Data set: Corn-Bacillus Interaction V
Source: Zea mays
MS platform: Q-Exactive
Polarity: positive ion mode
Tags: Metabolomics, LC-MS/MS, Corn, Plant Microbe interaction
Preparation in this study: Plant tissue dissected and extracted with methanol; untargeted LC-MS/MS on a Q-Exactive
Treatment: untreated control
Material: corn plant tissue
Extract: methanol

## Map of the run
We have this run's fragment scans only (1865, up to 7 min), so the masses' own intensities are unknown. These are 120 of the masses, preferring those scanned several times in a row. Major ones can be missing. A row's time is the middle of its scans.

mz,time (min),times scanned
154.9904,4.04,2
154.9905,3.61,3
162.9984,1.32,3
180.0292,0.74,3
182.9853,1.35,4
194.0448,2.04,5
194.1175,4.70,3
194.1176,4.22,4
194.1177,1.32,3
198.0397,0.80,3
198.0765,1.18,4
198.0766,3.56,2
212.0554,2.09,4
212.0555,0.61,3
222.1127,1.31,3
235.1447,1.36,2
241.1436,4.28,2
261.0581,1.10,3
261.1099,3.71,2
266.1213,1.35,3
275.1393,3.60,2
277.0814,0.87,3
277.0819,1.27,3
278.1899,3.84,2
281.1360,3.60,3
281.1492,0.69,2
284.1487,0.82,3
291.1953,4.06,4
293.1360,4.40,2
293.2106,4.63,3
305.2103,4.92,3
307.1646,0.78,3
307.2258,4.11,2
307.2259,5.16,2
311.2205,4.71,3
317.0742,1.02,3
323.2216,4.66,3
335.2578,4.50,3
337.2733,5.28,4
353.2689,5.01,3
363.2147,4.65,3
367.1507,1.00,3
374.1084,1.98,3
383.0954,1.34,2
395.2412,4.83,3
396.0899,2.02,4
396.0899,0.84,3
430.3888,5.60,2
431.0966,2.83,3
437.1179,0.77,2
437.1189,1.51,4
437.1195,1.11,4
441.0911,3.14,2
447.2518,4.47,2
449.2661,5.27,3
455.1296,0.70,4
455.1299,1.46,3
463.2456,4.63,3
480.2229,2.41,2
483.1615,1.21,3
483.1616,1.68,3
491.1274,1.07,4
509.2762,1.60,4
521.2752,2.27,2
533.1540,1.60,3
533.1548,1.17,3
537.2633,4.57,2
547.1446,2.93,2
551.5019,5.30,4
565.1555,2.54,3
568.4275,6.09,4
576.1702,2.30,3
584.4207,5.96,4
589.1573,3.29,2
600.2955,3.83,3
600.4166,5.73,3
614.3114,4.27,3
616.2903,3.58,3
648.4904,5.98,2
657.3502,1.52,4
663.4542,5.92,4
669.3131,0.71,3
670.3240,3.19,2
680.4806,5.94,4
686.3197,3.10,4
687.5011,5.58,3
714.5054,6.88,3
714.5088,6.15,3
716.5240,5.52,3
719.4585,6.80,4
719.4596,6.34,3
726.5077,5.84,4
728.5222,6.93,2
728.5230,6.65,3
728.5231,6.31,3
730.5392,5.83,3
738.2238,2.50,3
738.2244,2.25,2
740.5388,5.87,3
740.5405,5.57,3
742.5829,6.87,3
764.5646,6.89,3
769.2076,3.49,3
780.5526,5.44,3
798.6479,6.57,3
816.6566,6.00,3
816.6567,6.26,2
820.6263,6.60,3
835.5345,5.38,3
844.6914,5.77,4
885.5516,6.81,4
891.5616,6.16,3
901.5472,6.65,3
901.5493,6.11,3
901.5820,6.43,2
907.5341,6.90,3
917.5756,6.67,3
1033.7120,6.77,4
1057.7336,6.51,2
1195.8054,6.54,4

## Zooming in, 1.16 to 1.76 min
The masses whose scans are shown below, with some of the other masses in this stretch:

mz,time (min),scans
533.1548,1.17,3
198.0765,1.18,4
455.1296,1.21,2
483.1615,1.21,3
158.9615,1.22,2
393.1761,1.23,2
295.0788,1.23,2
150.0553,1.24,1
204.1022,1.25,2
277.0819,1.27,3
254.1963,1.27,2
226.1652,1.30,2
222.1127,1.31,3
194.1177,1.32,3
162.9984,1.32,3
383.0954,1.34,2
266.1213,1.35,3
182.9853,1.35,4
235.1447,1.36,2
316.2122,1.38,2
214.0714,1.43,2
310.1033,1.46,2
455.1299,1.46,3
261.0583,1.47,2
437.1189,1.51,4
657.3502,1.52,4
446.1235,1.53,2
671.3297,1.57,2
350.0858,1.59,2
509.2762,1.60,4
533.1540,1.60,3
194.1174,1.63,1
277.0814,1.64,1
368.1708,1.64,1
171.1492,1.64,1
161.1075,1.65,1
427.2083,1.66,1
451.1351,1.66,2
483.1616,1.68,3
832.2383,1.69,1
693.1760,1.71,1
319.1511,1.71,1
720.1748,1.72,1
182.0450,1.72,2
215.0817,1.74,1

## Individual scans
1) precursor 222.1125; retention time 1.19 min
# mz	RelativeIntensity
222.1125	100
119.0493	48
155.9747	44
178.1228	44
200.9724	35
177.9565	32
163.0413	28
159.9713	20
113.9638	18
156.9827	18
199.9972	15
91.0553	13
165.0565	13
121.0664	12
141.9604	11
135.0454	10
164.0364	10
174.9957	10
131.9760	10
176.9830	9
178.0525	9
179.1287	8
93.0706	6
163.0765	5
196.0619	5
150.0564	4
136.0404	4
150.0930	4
The ion is C12H16NO3+. Some main peaks are unassigned, so the spectrum may be mixed.

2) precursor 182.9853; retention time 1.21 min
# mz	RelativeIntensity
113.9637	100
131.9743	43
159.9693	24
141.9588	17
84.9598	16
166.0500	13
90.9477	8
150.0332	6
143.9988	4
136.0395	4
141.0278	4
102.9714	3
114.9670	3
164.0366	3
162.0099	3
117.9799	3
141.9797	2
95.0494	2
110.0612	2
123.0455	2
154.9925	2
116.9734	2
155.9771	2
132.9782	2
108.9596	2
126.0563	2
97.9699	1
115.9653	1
Reads as inorganic or metal-containing ion.

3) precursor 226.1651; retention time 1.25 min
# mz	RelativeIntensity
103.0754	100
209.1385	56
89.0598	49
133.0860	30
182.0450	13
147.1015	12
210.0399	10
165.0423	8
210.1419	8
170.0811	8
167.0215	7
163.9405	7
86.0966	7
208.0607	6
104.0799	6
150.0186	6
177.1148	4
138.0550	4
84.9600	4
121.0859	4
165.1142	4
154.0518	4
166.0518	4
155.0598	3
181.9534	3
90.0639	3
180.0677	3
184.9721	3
[M+NH4]+ of C9H20O5; best candidate, uncertain: COCCOCCOCCOCCO. Likely class: Organooxygen compounds.
Candidates for C9H20O5 [M+NH4]+, with the chance of each: COCCOCCOCCOCCO, p=0.64; not listed, p=0.36
Fragment ions: 89.0598: C4H9O2+; 103.0754: C5H11O2+; 133.0860: C6H13O3+; 147.1015: C7H15O3+; 209.1385: C9H21O5+ (loss of NH3)

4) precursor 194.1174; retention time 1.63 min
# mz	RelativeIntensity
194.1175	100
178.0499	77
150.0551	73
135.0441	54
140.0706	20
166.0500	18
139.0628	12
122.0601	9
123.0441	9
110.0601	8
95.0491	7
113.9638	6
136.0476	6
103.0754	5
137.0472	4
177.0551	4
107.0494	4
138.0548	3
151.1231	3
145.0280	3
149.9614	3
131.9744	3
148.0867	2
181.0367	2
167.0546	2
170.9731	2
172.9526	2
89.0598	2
The ion is C11H16NO2+.
Fragment ions: 95.0491: C6H7O+ (loss of C5H9NO); 103.0754: C5H11O2+ (loss of C6H5N); 107.0494: C7H7O+ (loss of C4H9NO); 110.0601: C6H8NO+ (loss of C5H8O); 122.0601: C7H8NO+ (loss of C4H8O); 123.0441: C7H7O2+ (loss of C4H9N); 135.0441: C8H7O2+ (loss of C3H9N); 138.0548: C7H8NO2+ (loss of C4H8); 139.0628: C7H9NO2+•; 140.0706: C7H10NO2+ (loss of C4H6); 150.0551: C8H8NO2+ (loss of C3H8); 194.1175: C11H16NO2+ (precursor)

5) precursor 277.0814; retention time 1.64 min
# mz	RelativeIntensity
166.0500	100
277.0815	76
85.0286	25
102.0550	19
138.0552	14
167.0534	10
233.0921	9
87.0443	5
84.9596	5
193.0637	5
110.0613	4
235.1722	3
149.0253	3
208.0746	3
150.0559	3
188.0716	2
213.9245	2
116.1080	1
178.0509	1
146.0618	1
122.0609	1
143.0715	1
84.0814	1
Candidate ion formulas, none certain: C13H13N2O5+, score 0.68. If right, neutral C13H12N2O5, [M+H]+. If C13H13N2O5+: assigned ions: 233.0921 C12H13N2O3+, 166.0500 C8H8NO3+, 138.0552 C7H8NO2+, 102.0550 C4H8NO2+, 87.0443 C4H7O2+, 85.0286 C4H5O2+. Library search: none.

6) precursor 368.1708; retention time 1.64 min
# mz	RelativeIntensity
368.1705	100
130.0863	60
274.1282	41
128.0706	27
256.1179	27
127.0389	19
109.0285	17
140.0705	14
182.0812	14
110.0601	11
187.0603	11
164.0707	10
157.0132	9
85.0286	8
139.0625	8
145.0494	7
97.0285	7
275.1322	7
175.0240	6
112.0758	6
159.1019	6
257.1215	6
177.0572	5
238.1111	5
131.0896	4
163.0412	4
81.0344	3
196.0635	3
Best ion formula, uncertain: C18H26NO7+. This scan alone may not settle the call.
Fragment ions: 81.0344: C5H5O+; 85.0286: C4H5O2+; 97.0285: C5H5O2+; 109.0285: C6H5O2+; 110.0601: C6H8NO+; 112.0758: C6H10NO+; 127.0389: C6H7O3+; 128.0706: C6H10NO2+; 130.0863: C6H12NO2+; 139.0625: C7H9NO2+•; 140.0705: C7H10NO2+; 145.0494: C6H9O4+; 157.0132: C6H5O5+; 159.1019: C8H15O3+; 164.0707: C9H10NO2+; 175.0240: C6H7O6+ (loss of C12H19NO); 182.0812: C9H12NO3+ (loss of C9H14O4); 187.0603: C8H11O5+ (loss of C10H15NO2); 256.1179: C12H18NO5+ (loss of C6H8O2); 274.1282: C12H20NO6+ (loss of C6H6O); 368.1705: C18H26NO7+ (precursor)

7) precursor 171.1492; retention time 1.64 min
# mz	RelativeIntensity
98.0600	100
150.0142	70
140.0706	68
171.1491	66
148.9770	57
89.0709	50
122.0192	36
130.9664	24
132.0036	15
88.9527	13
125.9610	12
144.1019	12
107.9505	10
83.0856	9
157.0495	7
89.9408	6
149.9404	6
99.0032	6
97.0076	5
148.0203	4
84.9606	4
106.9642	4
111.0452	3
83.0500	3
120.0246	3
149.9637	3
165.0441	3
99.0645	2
Best ion formula, uncertain: C9H19N2O+. This spectrum alone may not be enough to confirm it. Some main peaks are unassigned, so the spectrum may be mixed.

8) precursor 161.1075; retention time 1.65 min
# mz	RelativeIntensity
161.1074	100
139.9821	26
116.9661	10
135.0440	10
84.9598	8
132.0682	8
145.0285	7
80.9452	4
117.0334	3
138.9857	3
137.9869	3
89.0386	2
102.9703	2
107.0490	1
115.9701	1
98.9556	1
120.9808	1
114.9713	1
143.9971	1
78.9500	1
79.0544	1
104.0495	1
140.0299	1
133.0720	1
The ion is C10H13N2+. This scan alone may not settle the call.

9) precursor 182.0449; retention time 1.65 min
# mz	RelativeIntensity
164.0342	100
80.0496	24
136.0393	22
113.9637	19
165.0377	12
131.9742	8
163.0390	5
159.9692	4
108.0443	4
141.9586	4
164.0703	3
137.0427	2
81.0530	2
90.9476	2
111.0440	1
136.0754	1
Likely DIBOA, O=C1C(O)Oc2ccccc2N1O or a close isomer (C8H7NO4, [M+H]+).
Candidates for C8H7NO4 [M+H]+, with the chance of each: DIBOA, O=C1C(O)Oc2ccccc2N1O, p=0.37; O=C1Nc2ccc(O)cc2OC1O, p=0.04; not listed, p=0.59
Fragment ions: 80.0496: C5H6N+ (loss of C3H2O4); 108.0443: C6H6NO+ (loss of C2H2O3); 136.0393: C7H6NO2+ (loss of CH2O2); 164.0342: C8H6NO3+ (loss of H2O)

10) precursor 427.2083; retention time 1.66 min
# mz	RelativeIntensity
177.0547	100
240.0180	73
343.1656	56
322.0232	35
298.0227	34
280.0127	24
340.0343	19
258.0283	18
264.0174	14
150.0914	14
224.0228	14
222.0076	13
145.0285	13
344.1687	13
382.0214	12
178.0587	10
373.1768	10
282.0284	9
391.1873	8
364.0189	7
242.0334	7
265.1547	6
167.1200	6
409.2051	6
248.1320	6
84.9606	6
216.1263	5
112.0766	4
The ion is C20H31N2O8+. This scan alone may not settle the call.

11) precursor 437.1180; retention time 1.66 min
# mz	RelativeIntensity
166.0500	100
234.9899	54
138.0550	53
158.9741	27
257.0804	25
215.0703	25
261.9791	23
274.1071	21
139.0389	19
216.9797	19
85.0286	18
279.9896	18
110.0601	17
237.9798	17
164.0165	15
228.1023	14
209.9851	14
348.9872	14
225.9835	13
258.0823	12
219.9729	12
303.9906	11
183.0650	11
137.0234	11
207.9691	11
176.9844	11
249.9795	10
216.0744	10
Fragments with one fitting formula: 85.0286 C4H5O2+. No confident formula. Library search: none.

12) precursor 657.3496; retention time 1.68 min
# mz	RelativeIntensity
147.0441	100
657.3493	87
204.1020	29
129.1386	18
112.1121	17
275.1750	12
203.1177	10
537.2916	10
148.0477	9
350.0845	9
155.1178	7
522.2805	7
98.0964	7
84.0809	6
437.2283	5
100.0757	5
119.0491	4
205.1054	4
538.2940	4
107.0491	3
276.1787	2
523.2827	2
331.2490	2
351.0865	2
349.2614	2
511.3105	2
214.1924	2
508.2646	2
Best ion formula, uncertain: C34H49N4O9+.
Candidates for C34H48N4O9 [M+H]+, with the chance of each: O=C1CC(c2ccc(O)cc2)NCCCNCCCCN(C(=O)C=Cc2ccc(OC3OC(CO)C(O)C(O)C3O)cc2)CCCN1 (in silico), p=0.11; O=C1CC(c2ccc(OC3OC(CO)C(O)C(O)C3O)cc2)NCCCNCCCCN(C(=O)C=Cc2ccc(O)cc2)CCCN1 (in silico), p=0.03; not listed, p=0.86
Fragment ions: 84.0809: C5H10N+; 98.0964: C6H12N+; 100.0757: C5H10NO+; 112.1121: C7H14N+; 119.0491: C8H7O+; 129.1386: C7H17N2+; 147.0441: C9H7O2+; 155.1178: C8H15N2O+; 203.1177: C12H15N2O+; 204.1020: C12H14NO2+; 275.1750: C16H23N2O2+; 437.2283: C22H33N2O7+; 522.2805: C26H40N3O8+ (loss of C8H9NO); 537.2916: C26H41N4O8+ (loss of C8H8O); 657.3493: C34H49N4O9+ (precursor)

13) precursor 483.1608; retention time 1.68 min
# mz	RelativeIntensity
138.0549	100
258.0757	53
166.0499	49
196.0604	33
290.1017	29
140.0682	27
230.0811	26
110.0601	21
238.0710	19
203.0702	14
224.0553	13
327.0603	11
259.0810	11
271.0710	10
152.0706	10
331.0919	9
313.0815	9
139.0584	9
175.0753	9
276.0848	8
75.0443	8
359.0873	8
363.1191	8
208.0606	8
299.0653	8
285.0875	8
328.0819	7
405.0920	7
Best ion formula, uncertain: C21H27N2O11+.
Fragment ions: 75.0443: C3H7O2+; 110.0601: C6H8NO+; 138.0549: C7H8NO2+; 152.0706: C8H10NO2+; 166.0499: C8H8NO3+; 175.0753: C11H11O2+; 196.0604: C9H10NO4+; 203.0702: C12H11O3+; 208.0606: C10H10NO4+; 224.0553: C10H10NO5+; 230.0811: C13H12NO3+; 238.0710: C11H12NO5+; 258.0757: C14H12NO4+; 271.0710: C14H11N2O4+; 285.0875: C15H13N2O4+ (loss of C6H14O7); 290.1017: C15H16NO5+ (loss of C6H11NO6); 327.0603: C13H13NO9+•; 331.0919: C16H15N2O6+ (loss of C5H12O5); 363.1191: C17H19N2O7+ (loss of C4H8O4); 405.0920: C18H17N2O9+

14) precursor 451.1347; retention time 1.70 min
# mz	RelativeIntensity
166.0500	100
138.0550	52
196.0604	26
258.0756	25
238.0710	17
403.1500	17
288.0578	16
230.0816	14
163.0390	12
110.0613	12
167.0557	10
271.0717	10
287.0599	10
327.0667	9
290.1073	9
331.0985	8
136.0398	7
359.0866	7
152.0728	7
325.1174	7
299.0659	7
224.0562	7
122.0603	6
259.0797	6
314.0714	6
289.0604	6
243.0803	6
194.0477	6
Best ion formula, uncertain: C20H23N2O10+.
Fragment ions: 122.0603: C7H8NO+; 136.0398: C7H6NO2+; 138.0550: C7H8NO2+; 163.0390: C9H7O3+; 166.0500: C8H8NO3+; 196.0604: C9H10NO4+; 224.0562: C10H10NO5+; 230.0816: C13H12NO3+; 238.0710: C11H12NO5+; 243.0803: C18H11O+; 258.0756: C14H12NO4+ (loss of C6H11NO6); 271.0717: C14H11N2O4+ (loss of C6H12O6); 288.0578: C10H12N2O8+•; 299.0659: C15H11N2O5+ (loss of C5H12O5); 325.1174: C18H17N2O4+ (loss of C2H6O6); 359.0866: C17H15N2O7+ (loss of C3H8O3)

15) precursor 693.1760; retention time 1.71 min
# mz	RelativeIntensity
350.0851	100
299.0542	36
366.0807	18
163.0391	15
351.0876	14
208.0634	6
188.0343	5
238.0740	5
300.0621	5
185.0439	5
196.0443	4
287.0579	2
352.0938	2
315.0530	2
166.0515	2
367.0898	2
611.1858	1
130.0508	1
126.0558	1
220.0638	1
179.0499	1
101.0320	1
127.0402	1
Candidate ion formulas, none certain: C30H33N2O17+, score 0.09. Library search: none.

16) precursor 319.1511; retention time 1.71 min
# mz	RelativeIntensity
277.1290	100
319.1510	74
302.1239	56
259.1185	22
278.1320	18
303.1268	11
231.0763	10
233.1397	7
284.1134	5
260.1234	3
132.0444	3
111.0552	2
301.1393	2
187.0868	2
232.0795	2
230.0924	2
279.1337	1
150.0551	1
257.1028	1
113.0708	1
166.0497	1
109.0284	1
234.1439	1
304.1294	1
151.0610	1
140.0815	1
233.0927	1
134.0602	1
Best ion formula, uncertain: C14H19N6O3+.
Fragment ions: 231.0763: C12H11N2O3+ (loss of C2H8N4); 233.1397: C12H17N4O+ (loss of C2H2N2O2); 259.1185: C13H15N4O2+ (loss of CH4N2O); 277.1290: C13H17N4O3+ (loss of CH2N2); 284.1134: C14H14N5O2+ (loss of H2O + NH3); 302.1239: C14H16N5O3+ (loss of NH3); 319.1510: C14H19N6O3+ (precursor)

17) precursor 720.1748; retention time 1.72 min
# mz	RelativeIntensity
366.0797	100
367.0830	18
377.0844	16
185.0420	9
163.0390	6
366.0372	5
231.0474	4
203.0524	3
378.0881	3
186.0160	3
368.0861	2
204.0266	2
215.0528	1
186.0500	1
Candidate ion formulas, none certain: C30H35NNaO18+, score 0.13. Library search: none.

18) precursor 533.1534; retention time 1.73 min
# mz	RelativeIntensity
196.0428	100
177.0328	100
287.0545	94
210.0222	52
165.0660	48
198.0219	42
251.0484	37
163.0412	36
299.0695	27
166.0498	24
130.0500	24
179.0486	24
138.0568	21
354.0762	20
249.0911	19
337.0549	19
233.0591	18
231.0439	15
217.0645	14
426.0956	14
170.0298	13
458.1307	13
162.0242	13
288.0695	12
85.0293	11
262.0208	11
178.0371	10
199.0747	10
Ion C20H29N4O11S+, likely [M+H]+ of C20H28N4O11S; structure open. Likely class: Carboxylic acids and derivatives.
Fragment ions: 85.0293: C4H5O2+; 130.0500: C5H8NO3+; 162.0242: C8H6N2S+•; 165.0660: C8H9N2O2+; 166.0498: C8H8NO3+; 170.0298: C3H8NO7+; 196.0428: C9H10NO2S+; 198.0219: C8H8NO3S+; 210.0222: C9H8NO3S+; 288.0695: C15H14NO3S+; 299.0695: C12H15N2O5S+; 426.0956: C17H20N3O8S+ (loss of C3H9NO3)

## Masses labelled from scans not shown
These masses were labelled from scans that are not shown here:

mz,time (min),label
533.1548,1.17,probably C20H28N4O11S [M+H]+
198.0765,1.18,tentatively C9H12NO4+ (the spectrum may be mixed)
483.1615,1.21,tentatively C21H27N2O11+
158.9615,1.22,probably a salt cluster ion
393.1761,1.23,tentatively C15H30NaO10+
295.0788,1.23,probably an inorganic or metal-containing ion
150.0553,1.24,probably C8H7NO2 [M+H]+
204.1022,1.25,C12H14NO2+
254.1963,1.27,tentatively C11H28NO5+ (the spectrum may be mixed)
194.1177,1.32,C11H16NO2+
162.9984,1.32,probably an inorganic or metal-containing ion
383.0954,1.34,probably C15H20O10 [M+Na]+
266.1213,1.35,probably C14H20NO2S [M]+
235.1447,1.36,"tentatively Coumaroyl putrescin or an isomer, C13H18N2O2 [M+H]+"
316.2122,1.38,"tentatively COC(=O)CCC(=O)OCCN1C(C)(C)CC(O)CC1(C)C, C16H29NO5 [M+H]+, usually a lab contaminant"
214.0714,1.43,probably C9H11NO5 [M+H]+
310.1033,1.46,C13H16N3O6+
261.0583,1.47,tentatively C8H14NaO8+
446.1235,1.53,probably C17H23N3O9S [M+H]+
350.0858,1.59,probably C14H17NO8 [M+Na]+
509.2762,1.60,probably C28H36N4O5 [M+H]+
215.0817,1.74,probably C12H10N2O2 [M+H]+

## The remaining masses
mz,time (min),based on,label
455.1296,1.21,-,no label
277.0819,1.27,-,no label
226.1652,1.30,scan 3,"tentatively COCCOCCOCCOCCO, C9H20O5 [M+NH4]+, usually a lab contaminant"
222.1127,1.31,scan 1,probably C12H16NO3+ (the spectrum may be mixed)
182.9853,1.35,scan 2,probably an inorganic or metal-containing ion
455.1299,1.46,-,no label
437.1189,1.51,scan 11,no label
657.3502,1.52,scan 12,tentatively C34H49N4O9+
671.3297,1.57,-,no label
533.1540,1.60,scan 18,probably C20H28N4O11S [M+H]+
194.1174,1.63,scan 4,C11H16NO2+
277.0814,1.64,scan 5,no label
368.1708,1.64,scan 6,tentatively C18H26NO7+
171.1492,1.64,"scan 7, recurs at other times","tentatively C9H19N2O+ (the spectrum may be mixed) (perhaps background, or a peak's tail)"
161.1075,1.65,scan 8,probably C10H13N2+
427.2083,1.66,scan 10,probably C20H31N2O8+
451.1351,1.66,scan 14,tentatively C20H23N2O10+
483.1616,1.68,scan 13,tentatively C21H27N2O11+
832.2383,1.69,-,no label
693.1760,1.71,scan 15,no label
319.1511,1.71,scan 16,tentatively C14H19N6O3+
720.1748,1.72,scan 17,no label
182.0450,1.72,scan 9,"likely DIBOA or an isomer, C8H7NO4 [M+H]+"